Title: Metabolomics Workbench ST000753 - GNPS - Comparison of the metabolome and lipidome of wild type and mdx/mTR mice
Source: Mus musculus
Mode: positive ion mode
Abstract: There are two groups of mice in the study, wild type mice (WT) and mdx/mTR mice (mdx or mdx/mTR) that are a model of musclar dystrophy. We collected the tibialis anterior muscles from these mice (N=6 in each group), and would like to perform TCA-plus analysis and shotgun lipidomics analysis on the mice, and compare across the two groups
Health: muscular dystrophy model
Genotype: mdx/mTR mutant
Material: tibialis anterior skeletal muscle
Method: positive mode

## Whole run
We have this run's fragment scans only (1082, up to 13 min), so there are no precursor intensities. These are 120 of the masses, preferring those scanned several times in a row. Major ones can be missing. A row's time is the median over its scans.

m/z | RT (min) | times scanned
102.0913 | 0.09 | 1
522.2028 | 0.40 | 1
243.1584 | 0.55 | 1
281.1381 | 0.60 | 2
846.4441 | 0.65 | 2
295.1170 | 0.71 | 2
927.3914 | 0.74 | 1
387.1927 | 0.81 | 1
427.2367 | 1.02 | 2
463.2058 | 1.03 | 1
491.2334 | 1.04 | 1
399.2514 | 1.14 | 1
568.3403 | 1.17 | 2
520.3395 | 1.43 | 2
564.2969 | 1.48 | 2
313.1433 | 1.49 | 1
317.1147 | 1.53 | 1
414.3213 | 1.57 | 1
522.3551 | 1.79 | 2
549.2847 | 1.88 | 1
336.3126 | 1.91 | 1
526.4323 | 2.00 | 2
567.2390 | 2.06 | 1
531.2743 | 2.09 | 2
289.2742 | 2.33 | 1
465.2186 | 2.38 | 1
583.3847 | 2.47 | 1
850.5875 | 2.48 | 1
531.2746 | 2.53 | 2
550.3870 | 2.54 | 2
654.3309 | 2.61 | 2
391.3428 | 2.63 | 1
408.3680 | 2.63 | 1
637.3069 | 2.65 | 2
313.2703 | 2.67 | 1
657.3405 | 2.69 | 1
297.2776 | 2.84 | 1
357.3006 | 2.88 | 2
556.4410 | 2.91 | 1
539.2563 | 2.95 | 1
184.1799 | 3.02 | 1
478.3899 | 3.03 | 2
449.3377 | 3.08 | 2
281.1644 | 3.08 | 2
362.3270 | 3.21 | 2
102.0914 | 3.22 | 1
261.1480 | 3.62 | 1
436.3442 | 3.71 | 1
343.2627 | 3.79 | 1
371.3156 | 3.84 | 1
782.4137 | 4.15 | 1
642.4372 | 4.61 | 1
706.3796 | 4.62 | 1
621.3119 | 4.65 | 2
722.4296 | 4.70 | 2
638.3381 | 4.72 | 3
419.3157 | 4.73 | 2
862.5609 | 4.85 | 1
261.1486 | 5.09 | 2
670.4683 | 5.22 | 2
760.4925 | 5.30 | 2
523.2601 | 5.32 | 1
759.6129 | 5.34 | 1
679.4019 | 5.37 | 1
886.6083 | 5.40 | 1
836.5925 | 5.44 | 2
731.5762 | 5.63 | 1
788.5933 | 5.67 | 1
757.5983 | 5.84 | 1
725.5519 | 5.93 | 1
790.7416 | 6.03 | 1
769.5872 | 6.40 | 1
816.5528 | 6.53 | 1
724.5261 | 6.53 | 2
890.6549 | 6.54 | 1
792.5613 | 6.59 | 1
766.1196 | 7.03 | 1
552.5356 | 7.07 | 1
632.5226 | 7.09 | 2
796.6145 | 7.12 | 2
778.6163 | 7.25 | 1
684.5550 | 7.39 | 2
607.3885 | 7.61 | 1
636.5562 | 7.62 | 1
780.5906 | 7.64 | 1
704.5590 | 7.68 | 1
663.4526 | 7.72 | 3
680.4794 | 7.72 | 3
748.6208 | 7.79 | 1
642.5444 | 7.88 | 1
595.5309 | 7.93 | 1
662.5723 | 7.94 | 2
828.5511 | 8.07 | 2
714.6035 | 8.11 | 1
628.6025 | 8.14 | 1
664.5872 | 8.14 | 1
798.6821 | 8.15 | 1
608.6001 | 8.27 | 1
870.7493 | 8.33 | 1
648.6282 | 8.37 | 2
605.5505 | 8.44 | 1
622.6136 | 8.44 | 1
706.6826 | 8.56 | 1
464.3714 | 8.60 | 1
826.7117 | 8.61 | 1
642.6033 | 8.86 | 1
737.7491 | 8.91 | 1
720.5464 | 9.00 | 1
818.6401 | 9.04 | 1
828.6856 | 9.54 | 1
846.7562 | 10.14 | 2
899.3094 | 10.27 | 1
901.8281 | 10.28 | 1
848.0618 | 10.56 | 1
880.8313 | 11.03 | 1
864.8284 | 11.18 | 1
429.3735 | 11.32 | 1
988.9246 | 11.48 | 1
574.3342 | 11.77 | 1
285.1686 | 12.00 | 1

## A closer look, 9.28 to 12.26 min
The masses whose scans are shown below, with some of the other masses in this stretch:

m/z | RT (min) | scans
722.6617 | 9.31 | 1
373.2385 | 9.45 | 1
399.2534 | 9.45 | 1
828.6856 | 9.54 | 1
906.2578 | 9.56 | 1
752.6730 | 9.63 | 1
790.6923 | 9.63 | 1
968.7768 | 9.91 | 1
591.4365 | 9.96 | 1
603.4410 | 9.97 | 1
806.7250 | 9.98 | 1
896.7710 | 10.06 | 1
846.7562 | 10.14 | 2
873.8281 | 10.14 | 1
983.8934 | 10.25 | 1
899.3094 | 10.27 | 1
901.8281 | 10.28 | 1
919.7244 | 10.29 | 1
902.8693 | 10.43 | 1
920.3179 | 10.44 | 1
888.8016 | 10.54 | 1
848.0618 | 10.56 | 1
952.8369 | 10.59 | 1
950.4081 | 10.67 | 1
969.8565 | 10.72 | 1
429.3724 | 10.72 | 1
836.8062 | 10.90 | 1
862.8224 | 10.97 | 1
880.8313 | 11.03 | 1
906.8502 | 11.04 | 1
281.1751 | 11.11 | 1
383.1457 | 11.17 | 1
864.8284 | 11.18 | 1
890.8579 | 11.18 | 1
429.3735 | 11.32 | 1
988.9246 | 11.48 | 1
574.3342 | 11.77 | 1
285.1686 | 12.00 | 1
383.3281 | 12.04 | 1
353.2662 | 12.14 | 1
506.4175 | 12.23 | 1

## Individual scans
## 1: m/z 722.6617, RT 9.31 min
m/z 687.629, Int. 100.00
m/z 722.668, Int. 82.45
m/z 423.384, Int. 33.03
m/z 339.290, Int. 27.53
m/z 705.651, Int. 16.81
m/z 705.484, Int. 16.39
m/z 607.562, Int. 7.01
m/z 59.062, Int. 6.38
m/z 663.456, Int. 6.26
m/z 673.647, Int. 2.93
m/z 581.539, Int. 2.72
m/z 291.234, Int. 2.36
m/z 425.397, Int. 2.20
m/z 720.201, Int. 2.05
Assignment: Level 3: DG 18:1_24:1 | C45H84O5 | [M+NH4]+. Double-bond positions are not determined.
Annotated peaks: 339.290 C21H39O3+ | 423.384 C27H51O3+ | 687.629 C45H83O4+ loss of H2O + NH3 | 722.668 C45H88NO5+ precursor

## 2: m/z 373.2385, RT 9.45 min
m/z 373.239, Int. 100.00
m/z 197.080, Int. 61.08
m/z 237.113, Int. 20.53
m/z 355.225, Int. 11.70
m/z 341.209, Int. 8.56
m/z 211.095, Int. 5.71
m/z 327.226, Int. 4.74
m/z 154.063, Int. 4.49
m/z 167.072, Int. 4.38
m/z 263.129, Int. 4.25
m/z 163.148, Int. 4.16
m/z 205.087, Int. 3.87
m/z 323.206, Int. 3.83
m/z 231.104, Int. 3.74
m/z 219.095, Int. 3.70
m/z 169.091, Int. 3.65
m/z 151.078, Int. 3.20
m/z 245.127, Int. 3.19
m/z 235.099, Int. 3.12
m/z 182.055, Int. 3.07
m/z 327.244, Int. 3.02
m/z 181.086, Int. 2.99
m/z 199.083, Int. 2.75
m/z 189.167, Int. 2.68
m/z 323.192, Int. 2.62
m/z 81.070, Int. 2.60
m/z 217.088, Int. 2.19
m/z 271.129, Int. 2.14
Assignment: Ranked ion formulas (unconfirmed): C23H33O4+ 0.94. Under C23H33O4+: assigned product ions: 355.225 C23H31O3+, 263.129 C15H19O4+, 237.113 C13H17O4+, 205.087 C12H13O3+, 197.080 C10H13O4+, 181.086 C10H13O3+, 163.148 C12H19+, 81.070 C6H9+. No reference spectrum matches.

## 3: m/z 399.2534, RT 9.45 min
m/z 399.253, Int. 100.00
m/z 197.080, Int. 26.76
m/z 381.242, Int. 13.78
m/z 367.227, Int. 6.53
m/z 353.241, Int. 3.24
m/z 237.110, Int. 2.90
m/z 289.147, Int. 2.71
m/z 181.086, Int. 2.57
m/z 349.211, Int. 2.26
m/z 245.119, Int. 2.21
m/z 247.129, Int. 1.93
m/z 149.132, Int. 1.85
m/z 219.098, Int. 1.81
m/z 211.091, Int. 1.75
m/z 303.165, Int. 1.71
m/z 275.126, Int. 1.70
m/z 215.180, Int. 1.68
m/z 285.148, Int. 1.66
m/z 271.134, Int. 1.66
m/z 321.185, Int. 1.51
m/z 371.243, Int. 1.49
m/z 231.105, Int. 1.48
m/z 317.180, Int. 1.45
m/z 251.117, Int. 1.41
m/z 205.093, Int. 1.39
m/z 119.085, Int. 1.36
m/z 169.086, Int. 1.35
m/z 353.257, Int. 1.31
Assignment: Ion formula C25H35O4+; adduct and structure open. Estimated probability 0.98.
Annotated peaks: 119.085 C9H11+ | 149.132 C11H17+ | 169.086 C9H13O3+ | 181.086 C10H13O3+ | 197.080 C10H13O4+ | 215.180 C16H23+ loss of C9H12O4 | 271.134 C17H19O3+ loss of C8H16O | 285.148 C18H21O3+ loss of C7H14O | 321.185 C22H25O2+ | 367.227 C24H31O3+ loss of CH4O | 381.242 C25H33O3+ loss of H2O | 399.253 C25H35O4+ precursor

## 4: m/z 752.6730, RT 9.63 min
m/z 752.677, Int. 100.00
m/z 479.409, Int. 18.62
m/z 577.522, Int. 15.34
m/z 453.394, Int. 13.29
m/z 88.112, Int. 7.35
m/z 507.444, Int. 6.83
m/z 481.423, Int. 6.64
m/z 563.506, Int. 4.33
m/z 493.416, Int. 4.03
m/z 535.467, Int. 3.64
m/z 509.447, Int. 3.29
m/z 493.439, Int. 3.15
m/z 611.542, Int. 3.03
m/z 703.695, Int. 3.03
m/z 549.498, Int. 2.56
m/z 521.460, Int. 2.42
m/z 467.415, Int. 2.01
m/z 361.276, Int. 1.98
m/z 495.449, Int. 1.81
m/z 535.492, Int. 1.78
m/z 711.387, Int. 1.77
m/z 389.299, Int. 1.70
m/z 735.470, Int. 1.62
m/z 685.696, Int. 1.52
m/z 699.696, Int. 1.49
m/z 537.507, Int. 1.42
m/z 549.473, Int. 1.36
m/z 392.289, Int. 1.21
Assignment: Ion formula C46H90NO6+; adduct and structure open. Estimated probability 1.00. Likely class: Glycerolipids.
Annotated peaks: 361.276 C23H37O3+ | 453.394 C28H53O4+ | 479.409 C30H55O4+ | 481.423 C30H57O4+ | 493.416 C30H55NO4+• | 507.444 C32H59O4+ | 563.506 C36H67O4+ loss of C10H23NO2 | 577.522 C37H69O4+ loss of C9H21NO2 | 752.677 C46H90NO6+ precursor

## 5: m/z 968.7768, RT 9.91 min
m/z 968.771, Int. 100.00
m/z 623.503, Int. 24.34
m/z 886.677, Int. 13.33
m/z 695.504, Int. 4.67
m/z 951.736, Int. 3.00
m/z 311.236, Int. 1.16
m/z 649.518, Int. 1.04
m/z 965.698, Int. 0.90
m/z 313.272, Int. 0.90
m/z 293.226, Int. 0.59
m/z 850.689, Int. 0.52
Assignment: Likely formula C63H98O6 ([M+NH4]+, ion C63H102NO6+). Estimated probability 0.99. Likely class: Glycerolipids.
Annotated peaks: 311.236 C22H31O+ | 623.503 C41H67O4+ | 649.518 C43H69O4+ | 695.504 C47H67O4+ | 968.771 C63H102NO6+ precursor

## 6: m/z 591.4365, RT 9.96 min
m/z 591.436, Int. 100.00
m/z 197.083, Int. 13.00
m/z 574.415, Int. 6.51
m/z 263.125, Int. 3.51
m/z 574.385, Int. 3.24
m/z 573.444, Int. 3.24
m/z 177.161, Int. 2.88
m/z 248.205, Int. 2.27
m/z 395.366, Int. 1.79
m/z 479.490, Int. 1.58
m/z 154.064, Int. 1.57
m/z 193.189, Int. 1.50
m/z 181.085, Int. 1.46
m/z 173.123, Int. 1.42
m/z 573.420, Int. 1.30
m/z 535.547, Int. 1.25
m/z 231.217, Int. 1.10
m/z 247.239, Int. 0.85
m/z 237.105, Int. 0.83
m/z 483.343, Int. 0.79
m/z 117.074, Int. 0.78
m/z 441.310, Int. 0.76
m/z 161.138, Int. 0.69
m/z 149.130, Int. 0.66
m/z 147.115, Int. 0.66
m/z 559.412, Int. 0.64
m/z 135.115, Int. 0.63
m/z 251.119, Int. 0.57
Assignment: Ion formula probably C34H59N2O6+. Estimated probability 0.52.
Annotated peaks: 177.161 C8H21N2O2+ | 181.085 C10H13O3+ | 197.083 C13H11NO+• | 247.239 C13H31N2O2+ | 251.119 C16H15N2O+ | 263.125 C10H19N2O6+ | 395.366 C29H47+ loss of C5H12N2O6 | 483.343 C26H47N2O6+ loss of C8H12 | 559.412 C33H55N2O5+ loss of CH4O | 591.436 C34H59N2O6+ precursor

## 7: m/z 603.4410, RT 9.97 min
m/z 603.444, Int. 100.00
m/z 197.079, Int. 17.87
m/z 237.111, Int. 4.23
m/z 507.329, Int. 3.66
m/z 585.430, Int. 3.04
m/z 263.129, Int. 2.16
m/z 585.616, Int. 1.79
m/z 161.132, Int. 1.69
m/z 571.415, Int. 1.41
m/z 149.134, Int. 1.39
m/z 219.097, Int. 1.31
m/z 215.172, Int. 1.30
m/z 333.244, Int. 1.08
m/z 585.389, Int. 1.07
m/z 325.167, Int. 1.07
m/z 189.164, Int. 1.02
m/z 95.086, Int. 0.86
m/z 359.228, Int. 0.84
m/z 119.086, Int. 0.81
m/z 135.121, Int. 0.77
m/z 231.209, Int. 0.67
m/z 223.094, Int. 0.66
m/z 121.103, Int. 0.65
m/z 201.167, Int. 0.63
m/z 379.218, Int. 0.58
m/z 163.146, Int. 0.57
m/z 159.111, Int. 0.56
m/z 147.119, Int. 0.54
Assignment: Neutral losses: H2O to 585.430. Fragments with one fitting formula: 161.132 C12H17+. Formula: undetermined. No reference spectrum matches.

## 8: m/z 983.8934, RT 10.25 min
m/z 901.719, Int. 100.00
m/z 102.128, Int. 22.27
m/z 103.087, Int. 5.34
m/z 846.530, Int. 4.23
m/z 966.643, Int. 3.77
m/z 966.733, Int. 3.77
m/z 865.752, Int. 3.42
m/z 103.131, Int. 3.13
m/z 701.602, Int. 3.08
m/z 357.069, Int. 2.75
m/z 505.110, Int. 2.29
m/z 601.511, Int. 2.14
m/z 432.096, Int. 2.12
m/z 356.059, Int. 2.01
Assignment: Fragments with one fitting formula: 103.087 C4H11N2O+, 102.128 C6H16N+. Formula: undetermined. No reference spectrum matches.

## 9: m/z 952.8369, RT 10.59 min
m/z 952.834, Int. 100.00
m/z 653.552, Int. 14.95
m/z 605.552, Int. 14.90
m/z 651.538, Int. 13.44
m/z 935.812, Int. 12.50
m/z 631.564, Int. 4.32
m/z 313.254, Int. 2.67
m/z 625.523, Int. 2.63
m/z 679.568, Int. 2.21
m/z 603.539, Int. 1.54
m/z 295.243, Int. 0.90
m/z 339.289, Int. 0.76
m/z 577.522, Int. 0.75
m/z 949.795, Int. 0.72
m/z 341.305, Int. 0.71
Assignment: Level 3: TG 58:6 | C61H106O6 | [M+NH4]+. Sum composition; the individual chains are not resolved.
Annotated peaks: 295.243 C22H31+ | 313.254 C22H33O+ | 339.289 C21H39O3+ | 341.305 C21H41O3+ | 603.539 C42H69NO+• | 605.552 C39H73O4+ | 625.523 C41H69O4+ | 631.564 C41H75O4+ | 651.538 C43H71O4+ | 653.552 C43H73O4+ | 679.568 C45H75O4+ | 935.812 C61H107O6+ loss of NH3 | 952.834 C61H110NO6+ precursor

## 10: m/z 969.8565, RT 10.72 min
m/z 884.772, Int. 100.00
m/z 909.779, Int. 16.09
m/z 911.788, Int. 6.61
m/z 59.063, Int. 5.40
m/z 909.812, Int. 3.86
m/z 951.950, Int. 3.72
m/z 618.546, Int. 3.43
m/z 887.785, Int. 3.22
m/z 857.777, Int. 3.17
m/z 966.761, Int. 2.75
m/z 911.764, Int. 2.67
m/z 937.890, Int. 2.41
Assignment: Ion formula probably C61H113N2O6+. Another ion of the same compound would help confirm this. Estimated probability 0.52.
Annotated peaks: 884.772 C56H102NO6+ loss of C5H11N | 909.779 C58H103NO6+•

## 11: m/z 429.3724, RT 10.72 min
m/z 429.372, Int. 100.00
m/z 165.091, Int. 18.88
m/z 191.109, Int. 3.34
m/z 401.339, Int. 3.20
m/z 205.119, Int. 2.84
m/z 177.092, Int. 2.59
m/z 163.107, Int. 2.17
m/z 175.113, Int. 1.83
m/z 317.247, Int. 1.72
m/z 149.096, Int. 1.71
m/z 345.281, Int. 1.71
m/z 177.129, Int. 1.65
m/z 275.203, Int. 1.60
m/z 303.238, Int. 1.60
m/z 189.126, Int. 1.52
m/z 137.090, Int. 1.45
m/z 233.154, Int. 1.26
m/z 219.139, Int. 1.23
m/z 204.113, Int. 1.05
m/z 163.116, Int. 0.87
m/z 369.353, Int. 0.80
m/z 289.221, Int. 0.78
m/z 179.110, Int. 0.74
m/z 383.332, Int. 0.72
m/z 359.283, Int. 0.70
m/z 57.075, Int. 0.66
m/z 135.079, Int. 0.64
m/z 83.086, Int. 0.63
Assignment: Ion formula C29H49O2+; adduct and structure open. Estimated probability 0.99.
Annotated peaks: 149.096 C10H13O+ | 165.091 C10H13O2+ | 175.113 C12H15O+ | 177.092 C11H13O2+ | 189.126 C13H17O+ | 219.139 C14H19O2+ | 233.154 C15H21O2+ loss of C14H28 | 317.247 C21H33O2+ loss of C8H16 | 345.281 C23H37O2+ loss of C6H12 | 369.353 C27H45+ loss of C2H4O2 | 429.372 C29H49O2+ precursor

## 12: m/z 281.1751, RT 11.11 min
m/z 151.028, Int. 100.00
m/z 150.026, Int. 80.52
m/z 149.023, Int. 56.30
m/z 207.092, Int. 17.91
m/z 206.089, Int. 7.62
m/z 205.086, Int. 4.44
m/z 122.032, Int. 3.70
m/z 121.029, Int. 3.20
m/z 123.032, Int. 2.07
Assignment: Ion formula probably C16H25O4+. This spectrum alone may not be enough to confirm it. Some main peaks are unassigned, so the spectrum may be mixed.

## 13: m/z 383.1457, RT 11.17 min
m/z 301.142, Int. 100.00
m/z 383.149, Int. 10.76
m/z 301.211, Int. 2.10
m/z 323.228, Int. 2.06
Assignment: Ranked ion formulas (unconfirmed): C18H27N2O3S2+ 0.17. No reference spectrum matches.

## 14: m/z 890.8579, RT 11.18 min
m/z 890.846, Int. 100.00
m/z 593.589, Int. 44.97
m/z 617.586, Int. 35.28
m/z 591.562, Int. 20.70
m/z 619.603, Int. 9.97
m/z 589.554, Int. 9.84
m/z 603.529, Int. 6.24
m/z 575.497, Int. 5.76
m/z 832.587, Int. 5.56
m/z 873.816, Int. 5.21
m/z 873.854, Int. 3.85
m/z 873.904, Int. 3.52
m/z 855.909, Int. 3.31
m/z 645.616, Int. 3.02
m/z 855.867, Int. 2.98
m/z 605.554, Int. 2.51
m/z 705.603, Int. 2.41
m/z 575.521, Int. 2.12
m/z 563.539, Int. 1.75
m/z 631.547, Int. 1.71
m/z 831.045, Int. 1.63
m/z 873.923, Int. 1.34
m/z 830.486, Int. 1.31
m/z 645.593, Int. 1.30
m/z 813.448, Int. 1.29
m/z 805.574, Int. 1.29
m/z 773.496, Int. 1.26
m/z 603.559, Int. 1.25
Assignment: Ion formula C57H112NO5+; adduct and structure open. Estimated probability 0.99. Likely class: Glycerolipids.
Annotated peaks: 589.554 C39H73O3+ | 593.589 C39H77O3+ | 605.554 C39H73O4+ | 617.586 C41H77O3+ | 619.603 C41H79O3+ | 645.616 C43H81O3+ | 890.846 C57H112NO5+ precursor

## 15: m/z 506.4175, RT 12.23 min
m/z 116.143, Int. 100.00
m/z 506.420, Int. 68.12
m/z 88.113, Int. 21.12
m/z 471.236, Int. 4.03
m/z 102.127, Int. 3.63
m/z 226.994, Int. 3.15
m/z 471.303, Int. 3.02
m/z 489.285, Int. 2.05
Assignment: Fragments with one fitting formula: 116.143 C7H18N+, 88.113 C5H14N+. Formula: undetermined. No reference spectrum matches.

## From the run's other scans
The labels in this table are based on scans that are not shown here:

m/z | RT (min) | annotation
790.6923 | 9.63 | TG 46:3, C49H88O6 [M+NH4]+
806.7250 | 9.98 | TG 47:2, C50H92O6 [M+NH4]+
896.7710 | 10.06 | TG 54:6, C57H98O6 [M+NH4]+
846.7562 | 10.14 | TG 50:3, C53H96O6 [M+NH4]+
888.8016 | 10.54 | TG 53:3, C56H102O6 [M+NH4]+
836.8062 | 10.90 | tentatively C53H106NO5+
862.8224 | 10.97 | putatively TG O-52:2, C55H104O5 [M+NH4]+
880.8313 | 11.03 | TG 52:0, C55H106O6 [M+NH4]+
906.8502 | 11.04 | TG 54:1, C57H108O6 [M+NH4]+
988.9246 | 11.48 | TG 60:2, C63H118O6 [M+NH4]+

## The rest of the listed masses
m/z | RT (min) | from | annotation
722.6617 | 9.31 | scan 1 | DG 18:1_24:1, C45H84O5 [M+NH4]+
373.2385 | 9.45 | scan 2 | unassigned
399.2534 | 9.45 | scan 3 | C25H35O4+
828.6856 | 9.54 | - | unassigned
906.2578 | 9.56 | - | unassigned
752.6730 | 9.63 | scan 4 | C46H90NO6+
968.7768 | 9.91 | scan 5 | probably C63H98O6 [M+NH4]+
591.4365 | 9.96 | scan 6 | tentatively C34H59N2O6+
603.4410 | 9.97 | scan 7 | unassigned
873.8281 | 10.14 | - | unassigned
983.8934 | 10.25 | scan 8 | unassigned
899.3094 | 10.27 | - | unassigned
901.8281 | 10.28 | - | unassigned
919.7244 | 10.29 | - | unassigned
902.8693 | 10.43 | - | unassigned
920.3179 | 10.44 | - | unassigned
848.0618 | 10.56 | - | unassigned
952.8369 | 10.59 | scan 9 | TG 58:6, C61H106O6 [M+NH4]+
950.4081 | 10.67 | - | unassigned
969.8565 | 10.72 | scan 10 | tentatively C61H113N2O6+
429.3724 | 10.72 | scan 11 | C29H49O2+
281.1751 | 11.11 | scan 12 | tentatively C16H25O4+ (the spectrum may be mixed)
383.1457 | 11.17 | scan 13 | unassigned
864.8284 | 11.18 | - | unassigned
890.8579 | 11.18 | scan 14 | C57H112NO5+
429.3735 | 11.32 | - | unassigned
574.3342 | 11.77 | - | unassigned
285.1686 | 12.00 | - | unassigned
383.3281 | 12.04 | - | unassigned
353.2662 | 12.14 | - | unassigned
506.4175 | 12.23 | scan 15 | unassigned